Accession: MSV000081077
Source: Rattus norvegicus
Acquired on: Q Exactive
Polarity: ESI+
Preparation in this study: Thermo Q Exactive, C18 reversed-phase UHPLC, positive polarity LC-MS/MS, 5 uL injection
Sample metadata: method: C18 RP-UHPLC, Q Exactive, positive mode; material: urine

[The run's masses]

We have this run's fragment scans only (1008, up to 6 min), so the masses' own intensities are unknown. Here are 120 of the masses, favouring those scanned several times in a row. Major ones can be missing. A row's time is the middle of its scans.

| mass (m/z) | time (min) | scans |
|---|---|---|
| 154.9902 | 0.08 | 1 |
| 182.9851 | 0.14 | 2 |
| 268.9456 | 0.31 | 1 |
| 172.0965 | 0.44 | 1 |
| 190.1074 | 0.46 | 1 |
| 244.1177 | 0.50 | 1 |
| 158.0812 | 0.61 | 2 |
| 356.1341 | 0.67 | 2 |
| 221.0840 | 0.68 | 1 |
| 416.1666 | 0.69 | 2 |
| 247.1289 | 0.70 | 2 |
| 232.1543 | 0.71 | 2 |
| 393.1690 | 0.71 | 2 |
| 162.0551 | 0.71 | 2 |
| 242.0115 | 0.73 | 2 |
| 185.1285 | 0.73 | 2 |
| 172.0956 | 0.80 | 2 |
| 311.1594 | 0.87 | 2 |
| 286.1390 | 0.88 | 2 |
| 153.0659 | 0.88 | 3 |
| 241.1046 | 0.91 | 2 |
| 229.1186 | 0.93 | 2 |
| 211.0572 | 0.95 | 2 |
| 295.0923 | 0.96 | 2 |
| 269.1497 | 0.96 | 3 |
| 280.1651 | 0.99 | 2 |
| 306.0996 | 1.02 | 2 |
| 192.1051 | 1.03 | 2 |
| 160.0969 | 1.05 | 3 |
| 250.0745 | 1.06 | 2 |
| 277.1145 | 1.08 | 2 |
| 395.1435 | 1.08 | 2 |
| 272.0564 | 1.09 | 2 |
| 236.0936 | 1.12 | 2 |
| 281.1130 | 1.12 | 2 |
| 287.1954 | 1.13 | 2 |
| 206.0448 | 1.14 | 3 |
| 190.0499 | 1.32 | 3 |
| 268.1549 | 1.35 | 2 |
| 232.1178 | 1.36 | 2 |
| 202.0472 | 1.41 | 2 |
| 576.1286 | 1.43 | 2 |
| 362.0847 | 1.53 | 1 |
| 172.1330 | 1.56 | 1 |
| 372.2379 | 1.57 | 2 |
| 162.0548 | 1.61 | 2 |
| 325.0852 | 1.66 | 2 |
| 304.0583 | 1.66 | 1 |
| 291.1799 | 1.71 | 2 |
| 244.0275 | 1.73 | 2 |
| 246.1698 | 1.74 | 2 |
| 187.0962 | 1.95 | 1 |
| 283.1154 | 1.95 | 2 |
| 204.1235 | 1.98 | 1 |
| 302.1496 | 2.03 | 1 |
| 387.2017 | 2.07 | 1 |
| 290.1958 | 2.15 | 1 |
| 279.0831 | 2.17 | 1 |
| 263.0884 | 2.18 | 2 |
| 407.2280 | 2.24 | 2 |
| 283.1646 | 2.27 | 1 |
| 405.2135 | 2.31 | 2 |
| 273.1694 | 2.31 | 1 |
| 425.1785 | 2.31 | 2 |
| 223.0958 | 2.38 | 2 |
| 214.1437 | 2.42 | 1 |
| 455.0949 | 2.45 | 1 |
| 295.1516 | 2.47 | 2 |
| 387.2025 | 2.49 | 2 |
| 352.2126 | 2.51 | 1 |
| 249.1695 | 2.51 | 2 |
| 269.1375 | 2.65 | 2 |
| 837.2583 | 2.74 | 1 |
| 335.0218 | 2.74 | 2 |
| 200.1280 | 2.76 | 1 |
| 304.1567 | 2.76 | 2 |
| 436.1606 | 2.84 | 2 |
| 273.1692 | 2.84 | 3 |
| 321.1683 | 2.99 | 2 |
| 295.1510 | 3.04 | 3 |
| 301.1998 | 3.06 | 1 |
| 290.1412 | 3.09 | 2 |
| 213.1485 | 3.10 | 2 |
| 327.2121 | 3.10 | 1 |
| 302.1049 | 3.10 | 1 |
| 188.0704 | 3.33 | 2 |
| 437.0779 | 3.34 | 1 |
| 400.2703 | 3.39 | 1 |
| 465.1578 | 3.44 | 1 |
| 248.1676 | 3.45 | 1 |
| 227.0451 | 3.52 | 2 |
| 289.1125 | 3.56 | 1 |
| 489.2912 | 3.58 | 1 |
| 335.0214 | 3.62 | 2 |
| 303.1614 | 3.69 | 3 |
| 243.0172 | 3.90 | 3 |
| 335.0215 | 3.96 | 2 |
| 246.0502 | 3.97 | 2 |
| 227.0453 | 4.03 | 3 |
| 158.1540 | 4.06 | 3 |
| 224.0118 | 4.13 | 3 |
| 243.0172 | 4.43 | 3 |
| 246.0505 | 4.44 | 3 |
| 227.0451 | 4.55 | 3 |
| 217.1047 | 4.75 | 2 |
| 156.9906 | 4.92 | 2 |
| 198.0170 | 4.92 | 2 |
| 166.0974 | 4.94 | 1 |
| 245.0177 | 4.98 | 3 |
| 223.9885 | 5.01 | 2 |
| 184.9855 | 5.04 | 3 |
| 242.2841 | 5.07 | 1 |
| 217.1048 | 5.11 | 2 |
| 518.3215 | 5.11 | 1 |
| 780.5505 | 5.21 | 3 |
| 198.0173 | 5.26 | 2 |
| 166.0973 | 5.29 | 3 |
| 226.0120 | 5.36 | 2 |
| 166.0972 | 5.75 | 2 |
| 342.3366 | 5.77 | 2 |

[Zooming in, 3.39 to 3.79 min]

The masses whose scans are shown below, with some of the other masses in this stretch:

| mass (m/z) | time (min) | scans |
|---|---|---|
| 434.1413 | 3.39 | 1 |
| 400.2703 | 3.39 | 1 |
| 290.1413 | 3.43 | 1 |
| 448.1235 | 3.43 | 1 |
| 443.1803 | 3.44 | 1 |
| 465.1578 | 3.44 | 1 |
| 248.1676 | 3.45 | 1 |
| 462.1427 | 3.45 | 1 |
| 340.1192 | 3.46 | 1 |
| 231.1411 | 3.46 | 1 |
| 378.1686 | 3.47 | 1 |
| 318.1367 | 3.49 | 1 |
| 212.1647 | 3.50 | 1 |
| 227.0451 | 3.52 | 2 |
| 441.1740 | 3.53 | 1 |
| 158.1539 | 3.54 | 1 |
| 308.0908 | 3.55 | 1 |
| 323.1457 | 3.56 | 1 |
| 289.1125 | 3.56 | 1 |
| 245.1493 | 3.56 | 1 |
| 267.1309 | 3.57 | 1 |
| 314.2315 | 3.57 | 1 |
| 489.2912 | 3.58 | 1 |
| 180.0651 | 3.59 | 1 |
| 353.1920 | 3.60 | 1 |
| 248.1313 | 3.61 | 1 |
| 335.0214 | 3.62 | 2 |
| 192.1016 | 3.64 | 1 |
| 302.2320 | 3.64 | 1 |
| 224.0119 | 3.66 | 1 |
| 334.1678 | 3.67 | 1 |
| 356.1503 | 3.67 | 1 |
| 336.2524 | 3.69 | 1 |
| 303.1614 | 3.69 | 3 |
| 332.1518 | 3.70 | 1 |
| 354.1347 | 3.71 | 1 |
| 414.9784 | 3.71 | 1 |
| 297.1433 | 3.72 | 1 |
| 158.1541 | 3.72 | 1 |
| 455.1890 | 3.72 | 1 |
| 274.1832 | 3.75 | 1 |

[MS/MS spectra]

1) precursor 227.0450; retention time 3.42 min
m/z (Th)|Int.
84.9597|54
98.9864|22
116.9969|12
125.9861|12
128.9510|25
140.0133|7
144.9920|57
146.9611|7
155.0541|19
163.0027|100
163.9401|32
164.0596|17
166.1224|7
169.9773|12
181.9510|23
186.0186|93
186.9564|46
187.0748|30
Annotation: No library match. No formula scored well.

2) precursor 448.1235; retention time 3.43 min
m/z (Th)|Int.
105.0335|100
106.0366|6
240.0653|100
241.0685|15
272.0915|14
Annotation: C21H22NO10+; most likely C21H21NO10 as [M+H]+. No structure assigned. (p = 0.98).
Peak assignments: 272.0915 C15H14NO4+; 240.0653 C14H10NO3+; 105.0335 C7H5O+

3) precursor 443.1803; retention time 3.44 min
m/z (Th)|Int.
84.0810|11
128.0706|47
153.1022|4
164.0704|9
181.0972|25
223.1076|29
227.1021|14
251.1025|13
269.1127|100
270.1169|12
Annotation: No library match. Candidate ion formulas, none certain: C23H27N2O7+ 0.31. Small ions: 128.0706 C6H10NO2+, 84.0810 C5H10N+.

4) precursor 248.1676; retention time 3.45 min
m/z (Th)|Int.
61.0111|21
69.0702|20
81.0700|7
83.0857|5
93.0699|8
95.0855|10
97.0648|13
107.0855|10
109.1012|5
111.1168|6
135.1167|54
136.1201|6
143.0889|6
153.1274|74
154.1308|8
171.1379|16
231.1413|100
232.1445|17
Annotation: Ion formula C12H26NO2S+; adduct and structure open. (p = 0.98).
Peak assignments: 231.1413 C12H23O2S+ (NH3 lost); 171.1379 C10H19O2+ (C2H7NS lost); 153.1274 C10H17O+; 143.0889 C8H15S+; 135.1167 C10H15+; 111.1168 C8H15+; 109.1012 C8H13+; 107.0855 C8H11+; 97.0648 C6H9O+; 95.0855 C7H11+; 93.0699 C7H9+; 83.0857 C6H11+; 81.0700 C6H9+; 69.0702 C5H9+; 61.0111 C2H5S+

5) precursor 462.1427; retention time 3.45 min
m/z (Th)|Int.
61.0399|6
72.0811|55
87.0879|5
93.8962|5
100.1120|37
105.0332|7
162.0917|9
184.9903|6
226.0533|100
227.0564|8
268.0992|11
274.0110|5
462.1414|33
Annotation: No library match. Candidate ion formulas, none certain: C22H25ClN3O6+ 0.28. Small ions: 100.1120 C6H14N+, 72.0811 C4H10N+.

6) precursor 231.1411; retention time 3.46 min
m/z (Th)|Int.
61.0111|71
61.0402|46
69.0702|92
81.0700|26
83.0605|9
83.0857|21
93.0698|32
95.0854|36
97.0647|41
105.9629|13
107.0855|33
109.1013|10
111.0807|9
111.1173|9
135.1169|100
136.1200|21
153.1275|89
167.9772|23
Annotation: Ion formula C12H23O2S+; adduct and structure open. (p = 0.99).
Peak assignments: 153.1275 C10H17O+ (C2H6OS lost); 135.1169 C10H15+; 111.1173 C8H15+; 111.0807 C7H11O+; 109.1013 C8H13+; 107.0855 C8H11+; 97.0647 C6H9O+; 95.0854 C7H11+; 93.0698 C7H9+; 83.0857 C6H11+; 81.0700 C6H9+; 69.0702 C5H9+; 61.0111 C2H5S+

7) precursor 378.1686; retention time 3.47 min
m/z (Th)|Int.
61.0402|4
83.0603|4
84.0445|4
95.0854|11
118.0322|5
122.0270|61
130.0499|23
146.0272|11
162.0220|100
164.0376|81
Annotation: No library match. Candidate ion formulas, none certain: C15H28N3O6S+ 0.13. Small ions: 130.0499 C5H8NO3+, 95.0854 C7H11+.

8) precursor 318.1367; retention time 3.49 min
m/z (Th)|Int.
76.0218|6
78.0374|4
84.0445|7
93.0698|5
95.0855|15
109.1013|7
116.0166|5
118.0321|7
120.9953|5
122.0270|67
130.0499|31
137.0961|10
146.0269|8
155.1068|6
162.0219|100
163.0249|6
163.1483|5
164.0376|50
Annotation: Best ion formula, uncertain: C14H24NO5S+. (p = 0.53).
Peak assignments: 164.0376 C5H10NO3S+; 163.1483 C12H19+; 162.0219 C5H8NO3S+; 155.1068 C9H15O2+; 146.0269 C5H8NO2S+; 137.0961 C9H13O+; 130.0499 C5H8NO3+; 122.0270 C3H8NO2S+; 120.9953 C3H5O3S+; 118.0321 C4H8NOS+; 116.0166 C4H6NOS+; 109.1013 C8H13+; 95.0855 C7H11+; 93.0698 C7H9+; 84.0445 C4H6NO+; 78.0374 C2H8NS+; 76.0218 C2H6NS+

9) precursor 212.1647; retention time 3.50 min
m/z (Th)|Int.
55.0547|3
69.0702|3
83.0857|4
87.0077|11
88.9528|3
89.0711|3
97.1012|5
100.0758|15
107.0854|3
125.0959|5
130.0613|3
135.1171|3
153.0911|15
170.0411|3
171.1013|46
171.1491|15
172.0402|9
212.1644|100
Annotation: Best ion formula, uncertain: C12H22NO2+. The call may need more than this one scan.

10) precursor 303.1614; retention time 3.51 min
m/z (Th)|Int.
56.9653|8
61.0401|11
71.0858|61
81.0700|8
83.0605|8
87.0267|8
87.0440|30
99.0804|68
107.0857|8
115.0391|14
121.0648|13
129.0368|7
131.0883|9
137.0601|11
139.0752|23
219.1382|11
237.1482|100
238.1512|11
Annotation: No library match. Candidate ion formulas, none certain: C15H27O4S+ 0.16. Small ions: 137.0601 C8H9O2+, 115.0391 C5H7O3+, 107.0857 C8H11+, 99.0804 C6H11O+, 87.0440 C4H7O2+, 83.0605 C4H7N2+, 81.0700 C6H9+, 71.0858 C5H11+.

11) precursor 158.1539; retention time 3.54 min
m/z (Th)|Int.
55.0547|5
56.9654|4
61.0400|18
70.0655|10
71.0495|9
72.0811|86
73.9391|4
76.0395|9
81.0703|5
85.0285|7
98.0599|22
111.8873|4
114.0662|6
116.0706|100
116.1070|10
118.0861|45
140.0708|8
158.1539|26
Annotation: C9H20NO+; most likely C9H19NO as [M+H]+. No structure assigned. Some main peaks are unassigned, so the spectrum may be mixed.

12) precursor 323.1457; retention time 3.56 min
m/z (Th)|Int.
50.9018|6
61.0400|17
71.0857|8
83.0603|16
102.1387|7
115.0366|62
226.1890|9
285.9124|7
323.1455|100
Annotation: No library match. No formula scored well. Small ions: 83.0603 C4H7N2+, 71.0857 C5H11+.

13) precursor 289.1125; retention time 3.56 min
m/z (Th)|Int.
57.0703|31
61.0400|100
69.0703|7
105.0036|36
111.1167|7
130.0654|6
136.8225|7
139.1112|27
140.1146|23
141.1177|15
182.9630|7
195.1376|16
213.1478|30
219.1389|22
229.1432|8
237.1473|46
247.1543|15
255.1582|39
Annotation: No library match. No formula scored well. Small ions: 130.0654 C9H8N+, 69.0703 C5H9+, 57.0703 C4H9+.

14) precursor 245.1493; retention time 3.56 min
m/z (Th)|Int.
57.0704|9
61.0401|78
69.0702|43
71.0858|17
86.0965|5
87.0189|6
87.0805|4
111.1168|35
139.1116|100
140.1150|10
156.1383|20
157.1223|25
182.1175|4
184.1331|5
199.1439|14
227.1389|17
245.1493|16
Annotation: Ion formula C11H21N2O4+; adduct and structure open. (p = 1.00). Class: Carboxylic acids and derivatives.
Peak assignments: 245.1493 C11H21N2O4+ precursor; 227.1389 C11H19N2O3+ (H2O lost); 199.1439 C10H19N2O2+ (CH2O2 lost); 184.1331 C10H18NO2+ (CH3NO2 lost); 182.1175 C10H16NO2+ (CH5NO2 lost); 157.1223 C9H17O2+ (C2H4N2O2 lost); 156.1383 C9H18NO+ (C2H3NO3 lost); 139.1116 C9H15O+; 111.1168 C8H15+; 87.0805 C5H11O+; 87.0189 C2H3N2O2+; 86.0965 C5H12N+; 71.0858 C5H11+; 69.0702 C5H9+; 57.0704 C4H9+

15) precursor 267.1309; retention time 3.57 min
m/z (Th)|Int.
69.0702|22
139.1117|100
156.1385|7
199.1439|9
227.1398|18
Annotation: Tentatively 2-(carbamoylcarbamoyl)-2-ethyl-3-methylhexanoic acid, CCCC(C)C(CC)(C(=O)O)C(=O)NC(N)=O (C11H20N2O4, [M+Na]+). (p = 0.60). Class: Carboxylic acids and derivatives. Another ion of the same compound would help confirm this.
Peak assignments: 227.1398 C11H19N2O3+ (HNaO lost); 199.1439 C10H19N2O2+ (CHNaO2 lost); 156.1385 C9H18NO+; 139.1117 C9H15O+; 69.0702 C5H9+

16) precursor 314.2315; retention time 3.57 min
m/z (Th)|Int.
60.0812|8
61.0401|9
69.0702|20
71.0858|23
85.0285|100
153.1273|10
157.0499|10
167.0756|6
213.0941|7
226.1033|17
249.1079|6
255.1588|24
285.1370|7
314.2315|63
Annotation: [M+H]+ of CAR 10:1, C17H31NO4 (rule-based lipid annotation). The chain is known only by its carbons and double bonds.
Peak assignments: 314.2315 C17H32NO4+ precursor; 255.1588 C14H23O4+ (C3H9N lost); 157.0499 C7H9O4+; 153.1273 C10H17O+; 85.0285 C4H5O2+; 71.0858 C5H11+; 69.0702 C5H9+; 60.0812 C3H10N+

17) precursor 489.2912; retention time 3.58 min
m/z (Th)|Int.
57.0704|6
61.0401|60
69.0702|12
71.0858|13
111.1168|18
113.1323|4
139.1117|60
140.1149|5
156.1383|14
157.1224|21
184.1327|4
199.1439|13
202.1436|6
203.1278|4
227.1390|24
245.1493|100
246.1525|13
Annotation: Comes out with scan 15, and the two masses fit one molecule, C11H20N2O4, as [M+Na]+ there and [2M+H]+ here. That would make the ion C22H41N4O8+.
Peak assignments: 245.1493 C11H21N2O4+; 227.1390 C11H19N2O3+; 203.1278 C10H19O4+; 202.1436 C10H20NO3+; 199.1439 C10H19N2O2+; 184.1327 C10H18NO2+; 157.1224 C9H17O2+; 156.1383 C9H18NO+; 139.1117 C9H15O+; 113.1323 C8H17+; 111.1168 C8H15+; 71.0858 C5H11+; 69.0702 C5H9+; 57.0704 C4H9+

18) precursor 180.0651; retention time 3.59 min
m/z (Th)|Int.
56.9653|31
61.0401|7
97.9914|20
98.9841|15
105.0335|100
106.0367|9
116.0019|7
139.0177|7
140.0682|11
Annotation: Ion formula C9H10NO3+; adduct and structure open. (p = 0.98). Class: Benzene and substituted derivatives.
Peak assignments: 105.0335 C7H5O+ (C2H5NO2 lost)

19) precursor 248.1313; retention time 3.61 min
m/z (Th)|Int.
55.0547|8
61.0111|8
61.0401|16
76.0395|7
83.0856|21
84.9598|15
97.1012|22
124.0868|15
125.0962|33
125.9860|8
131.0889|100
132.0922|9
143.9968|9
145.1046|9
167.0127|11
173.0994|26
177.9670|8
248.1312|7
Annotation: Ion formula C11H22NO3S+; adduct and structure open. (p = 0.99). Class: Carboxylic acids and derivatives.
Peak assignments: 248.1312 C11H22NO3S+ precursor; 173.0994 C9H17OS+ (C2H5NO2 lost); 145.1046 C8H17S+; 131.0889 C7H15S+; 125.0962 C8H13O+; 97.1012 C7H13+; 83.0856 C6H11+; 76.0395 C2H6NO2+; 61.0111 C2H5S+; 55.0547 C4H7+

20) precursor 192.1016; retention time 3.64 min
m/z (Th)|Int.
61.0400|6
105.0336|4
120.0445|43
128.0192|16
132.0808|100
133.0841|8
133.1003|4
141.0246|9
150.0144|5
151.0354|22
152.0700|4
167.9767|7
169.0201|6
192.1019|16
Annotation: Ion formula C11H14NO2+; adduct and structure open. (p = 0.95).
Peak assignments: 192.1019 C11H14NO2+ precursor; 152.0700 C8H10NO2+ (C3H4 lost); 133.1003 C10H13+ (CHNO2 lost); 132.0808 C9H10N+ (C2H4O2 lost); 120.0445 C7H6NO+ (C4H8O lost); 105.0336 C7H5O+ (C4H9NO lost)

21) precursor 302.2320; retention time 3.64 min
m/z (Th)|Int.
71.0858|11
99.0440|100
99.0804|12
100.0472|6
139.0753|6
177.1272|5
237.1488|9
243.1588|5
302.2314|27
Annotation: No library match. Candidate ion formulas, none certain: C16H32NO4+ 0.43. Small ions: 99.0804 C6H11O+, 99.0440 C5H7O2+, 71.0858 C5H11+.

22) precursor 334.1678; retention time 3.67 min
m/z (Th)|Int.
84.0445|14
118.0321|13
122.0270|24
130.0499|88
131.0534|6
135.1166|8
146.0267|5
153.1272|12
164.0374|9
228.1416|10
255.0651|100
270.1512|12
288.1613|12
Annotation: C15H28NO5S+; most likely C15H27NO5S as [M+H]+. No structure assigned. (p = 0.90). Class: Carboxylic acids and derivatives. This scan alone may not settle the call.
Ranked candidates for C15H27NO5S [M+H]+: CCCCCCCC(CC(=O)O)SCC(NC(C)=O)C(=O)O (in silico): 0.10; CCCCCCCC(O)CC(=O)SCC(NC(C)=O)C(=O)O (in silico): 0.05; something else: 0.85
Peak assignments: 270.1512 C14H24NO2S+ (CH2O2 + H2O lost); 228.1416 C12H22NOS+; 164.0374 C5H10NO3S+; 153.1272 C10H17O+; 146.0267 C5H8NO2S+; 135.1166 C10H15+; 130.0499 C5H8NO3+; 122.0270 C3H8NO2S+; 118.0321 C4H8NOS+; 84.0445 C4H6NO+

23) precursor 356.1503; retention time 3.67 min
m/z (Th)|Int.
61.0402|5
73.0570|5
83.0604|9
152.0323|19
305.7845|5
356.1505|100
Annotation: Appears at about the same time as scan 22, and the two masses fit one molecule, C15H27NO5S, as [M+H]+ there and [M+Na]+ here. The ion is then C15H27NNaO5S+.

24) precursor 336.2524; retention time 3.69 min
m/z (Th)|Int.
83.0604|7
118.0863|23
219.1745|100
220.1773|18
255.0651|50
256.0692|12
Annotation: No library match. No formula scored well. Small ions: 118.0863 C5H12NO2+, 83.0604 C4H7N2+.

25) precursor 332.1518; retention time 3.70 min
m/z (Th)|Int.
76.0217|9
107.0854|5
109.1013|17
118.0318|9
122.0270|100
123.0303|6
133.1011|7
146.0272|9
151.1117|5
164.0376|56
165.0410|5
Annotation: C15H26NO5S+; most likely C15H25NO5S as [M+H]+. No structure assigned. (p = 0.90). Class: Carboxylic acids and derivatives.
Peak assignments: 164.0376 C5H10NO3S+; 151.1117 C10H15O+; 146.0272 C5H8NO2S+; 133.1011 C10H13+; 122.0270 C3H8NO2S+; 118.0318 C4H8NOS+; 109.1013 C8H13+; 107.0854 C8H11+; 76.0217 C2H6NS+

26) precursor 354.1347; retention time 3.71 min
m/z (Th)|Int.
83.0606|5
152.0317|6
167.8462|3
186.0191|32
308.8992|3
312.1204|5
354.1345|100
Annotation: Comes out with scan 25, and the two masses fit one molecule, C15H25NO5S, as [M+H]+ there and [M+Na]+ here. The ion is then C15H25NNaO5S+.
Peak assignments: 354.1345 C15H25NNaO5S+ precursor; 152.0317 C5H7NNaO3+

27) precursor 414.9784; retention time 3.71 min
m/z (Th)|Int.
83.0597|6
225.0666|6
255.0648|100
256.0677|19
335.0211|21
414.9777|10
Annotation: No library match. No formula scored well. Mass differences fit SO3 to 335.0211. Small ions: 83.0597 C4H7N2+.

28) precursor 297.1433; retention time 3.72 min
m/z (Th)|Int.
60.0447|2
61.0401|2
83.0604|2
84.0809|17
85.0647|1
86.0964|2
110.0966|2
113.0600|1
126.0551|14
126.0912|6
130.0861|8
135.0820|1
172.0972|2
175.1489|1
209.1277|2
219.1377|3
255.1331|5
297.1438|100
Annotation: C14H21N2O5+; most likely C14H20N2O5 as [M+H]+. No structure assigned. (p = 0.95).
Ranked candidates: CC(=O)NC(CCCCn1ccc(=O)c(O)c1C)C(=O)O as [M+H]+ (in silico): 0.07; CC(=O)NC(CCCC[n+]1cc(O)cc(CO)c1)C(=O)O as [M]+: 0.06; CC(=O)NC(CCCCn1cc(O)c(=O)cc1C)C(=O)O as [M+H]+ (in silico): 0.05; something else: 0.82
Peak assignments: 297.1438 C14H21N2O5+ precursor; 255.1331 C12H19N2O4+ (C2H2O lost); 209.1277 C11H17N2O2+ (C3H4O3 lost); 175.1489 C13H19+; 172.0972 C8H14NO3+; 130.0861 C6H12NO2+; 126.0912 C7H12NO+; 126.0551 C6H8NO2+; 113.0600 C6H9O2+; 110.0966 C7H12N+; 86.0964 C5H12N+; 85.0647 C5H9O+; 84.0809 C5H10N+; 83.0604 C4H7N2+; 60.0447 C2H6NO+

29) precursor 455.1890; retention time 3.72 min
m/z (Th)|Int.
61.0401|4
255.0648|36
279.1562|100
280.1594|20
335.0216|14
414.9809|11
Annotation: Best ion formula, uncertain: C20H32NaO10+. (p = 0.73).
Peak assignments: 279.1562 C14H24NaO4+

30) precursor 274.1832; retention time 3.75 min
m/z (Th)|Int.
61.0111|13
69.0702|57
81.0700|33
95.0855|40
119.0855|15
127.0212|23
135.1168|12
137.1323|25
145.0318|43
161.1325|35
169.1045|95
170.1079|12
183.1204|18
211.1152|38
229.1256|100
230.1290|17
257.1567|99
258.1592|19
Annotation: Ion formula C14H28NO2S+; adduct and structure open. (p = 0.93).
Peak assignments: 257.1567 C14H25O2S+ (NH3 lost); 229.1256 C12H21O2S+ (C2H7N lost); 211.1152 C12H19OS+; 183.1204 C11H19S+ (C3H9NO2 lost); 169.1045 C10H17S+; 161.1325 C12H17+; 145.0318 C6H9O2S+; 137.1323 C10H17+; 135.1168 C10H15+; 127.0212 C6H7OS+; 119.0855 C9H11+; 95.0855 C7H11+; 81.0700 C6H9+; 69.0702 C5H9+; 61.0111 C2H5S+

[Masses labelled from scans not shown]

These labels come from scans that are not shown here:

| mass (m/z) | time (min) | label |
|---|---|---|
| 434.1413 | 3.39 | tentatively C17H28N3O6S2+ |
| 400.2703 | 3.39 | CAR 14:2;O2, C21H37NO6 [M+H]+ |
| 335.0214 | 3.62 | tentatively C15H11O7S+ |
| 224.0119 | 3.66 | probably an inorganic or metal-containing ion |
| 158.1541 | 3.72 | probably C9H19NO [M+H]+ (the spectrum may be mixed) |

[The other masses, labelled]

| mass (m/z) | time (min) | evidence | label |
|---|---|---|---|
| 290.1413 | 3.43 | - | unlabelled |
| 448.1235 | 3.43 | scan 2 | probably C21H21NO10 [M+H]+ |
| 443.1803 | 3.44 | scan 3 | unlabelled |
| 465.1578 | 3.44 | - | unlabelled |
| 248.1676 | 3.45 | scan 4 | C12H26NO2S+ |
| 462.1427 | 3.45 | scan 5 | unlabelled |
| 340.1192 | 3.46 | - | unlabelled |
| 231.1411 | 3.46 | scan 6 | C12H23O2S+ |
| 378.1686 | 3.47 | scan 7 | unlabelled |
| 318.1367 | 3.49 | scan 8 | tentatively C14H24NO5S+ |
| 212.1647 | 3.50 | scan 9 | tentatively C12H22NO2+ |
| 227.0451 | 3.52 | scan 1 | unlabelled |
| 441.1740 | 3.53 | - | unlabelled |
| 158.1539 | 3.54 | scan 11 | probably C9H19NO [M+H]+ (the spectrum may be mixed) |
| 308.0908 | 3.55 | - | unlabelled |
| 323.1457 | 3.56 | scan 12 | unlabelled |
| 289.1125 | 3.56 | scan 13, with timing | probably [M+2Na-H]+ of the molecule that gives 267.1309 (C11H20N2O4) |
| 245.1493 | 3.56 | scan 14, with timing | probably [M+H]+ of the molecule that gives 267.1309 (C11H20N2O4) |
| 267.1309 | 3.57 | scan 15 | tentatively 2-(carbamoylcarbamoyl)-2-ethyl-3-methylhexanoic acid, C11H20N2O4 [M+Na]+ |
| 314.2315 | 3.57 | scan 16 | CAR 10:1, C17H31NO4 [M+H]+ |
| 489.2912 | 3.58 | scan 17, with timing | probably [2M+H]+ of the molecule that gives 267.1309 (C11H20N2O4) |
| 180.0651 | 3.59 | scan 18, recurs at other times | C9H10NO3+ (perhaps background, or a peak's tail) |
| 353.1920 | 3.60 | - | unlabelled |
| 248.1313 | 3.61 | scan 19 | C11H22NO3S+ |
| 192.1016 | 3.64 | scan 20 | C11H14NO2+ |
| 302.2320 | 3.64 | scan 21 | unlabelled |
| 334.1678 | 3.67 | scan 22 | probably C15H27NO5S [M+H]+ |
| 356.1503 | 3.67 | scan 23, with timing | probably [M+Na]+ of the molecule that gives 334.1678 (C15H27NO5S) |
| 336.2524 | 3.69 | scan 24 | unlabelled |
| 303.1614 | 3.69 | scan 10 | unlabelled |
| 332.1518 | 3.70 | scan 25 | probably C15H25NO5S [M+H]+ |
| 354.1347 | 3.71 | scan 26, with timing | probably [M+Na]+ of the molecule that gives 332.1518 (C15H25NO5S) |
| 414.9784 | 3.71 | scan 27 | unlabelled |
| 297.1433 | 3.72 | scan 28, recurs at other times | probably C14H20N2O5 [M+H]+ (perhaps background, or a peak's tail) |
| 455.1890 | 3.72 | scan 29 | tentatively C20H32NaO10+ |
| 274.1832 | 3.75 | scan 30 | C14H28NO2S+ |

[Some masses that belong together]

- At 3.57 min, 4 masses probably come from one molecule, tentatively 2-(carbamoylcarbamoyl)-2-ethyl-3-methylhexanoic acid (C11H20N2O4): 267.1309 [M+Na]+, 245.1493 [M+H]+, 289.1125 [M+2Na-H]+ and 489.2912 [2M+H]+.
- At 3.67 min, 2 masses probably come from one molecule, C15H27NO5S: 334.1678 [M+H]+ and 356.1503 [M+Na]+.
- At 3.70 min, 2 masses probably come from one molecule, C15H25NO5S: 332.1518 [M+H]+ and 354.1347 [M+Na]+.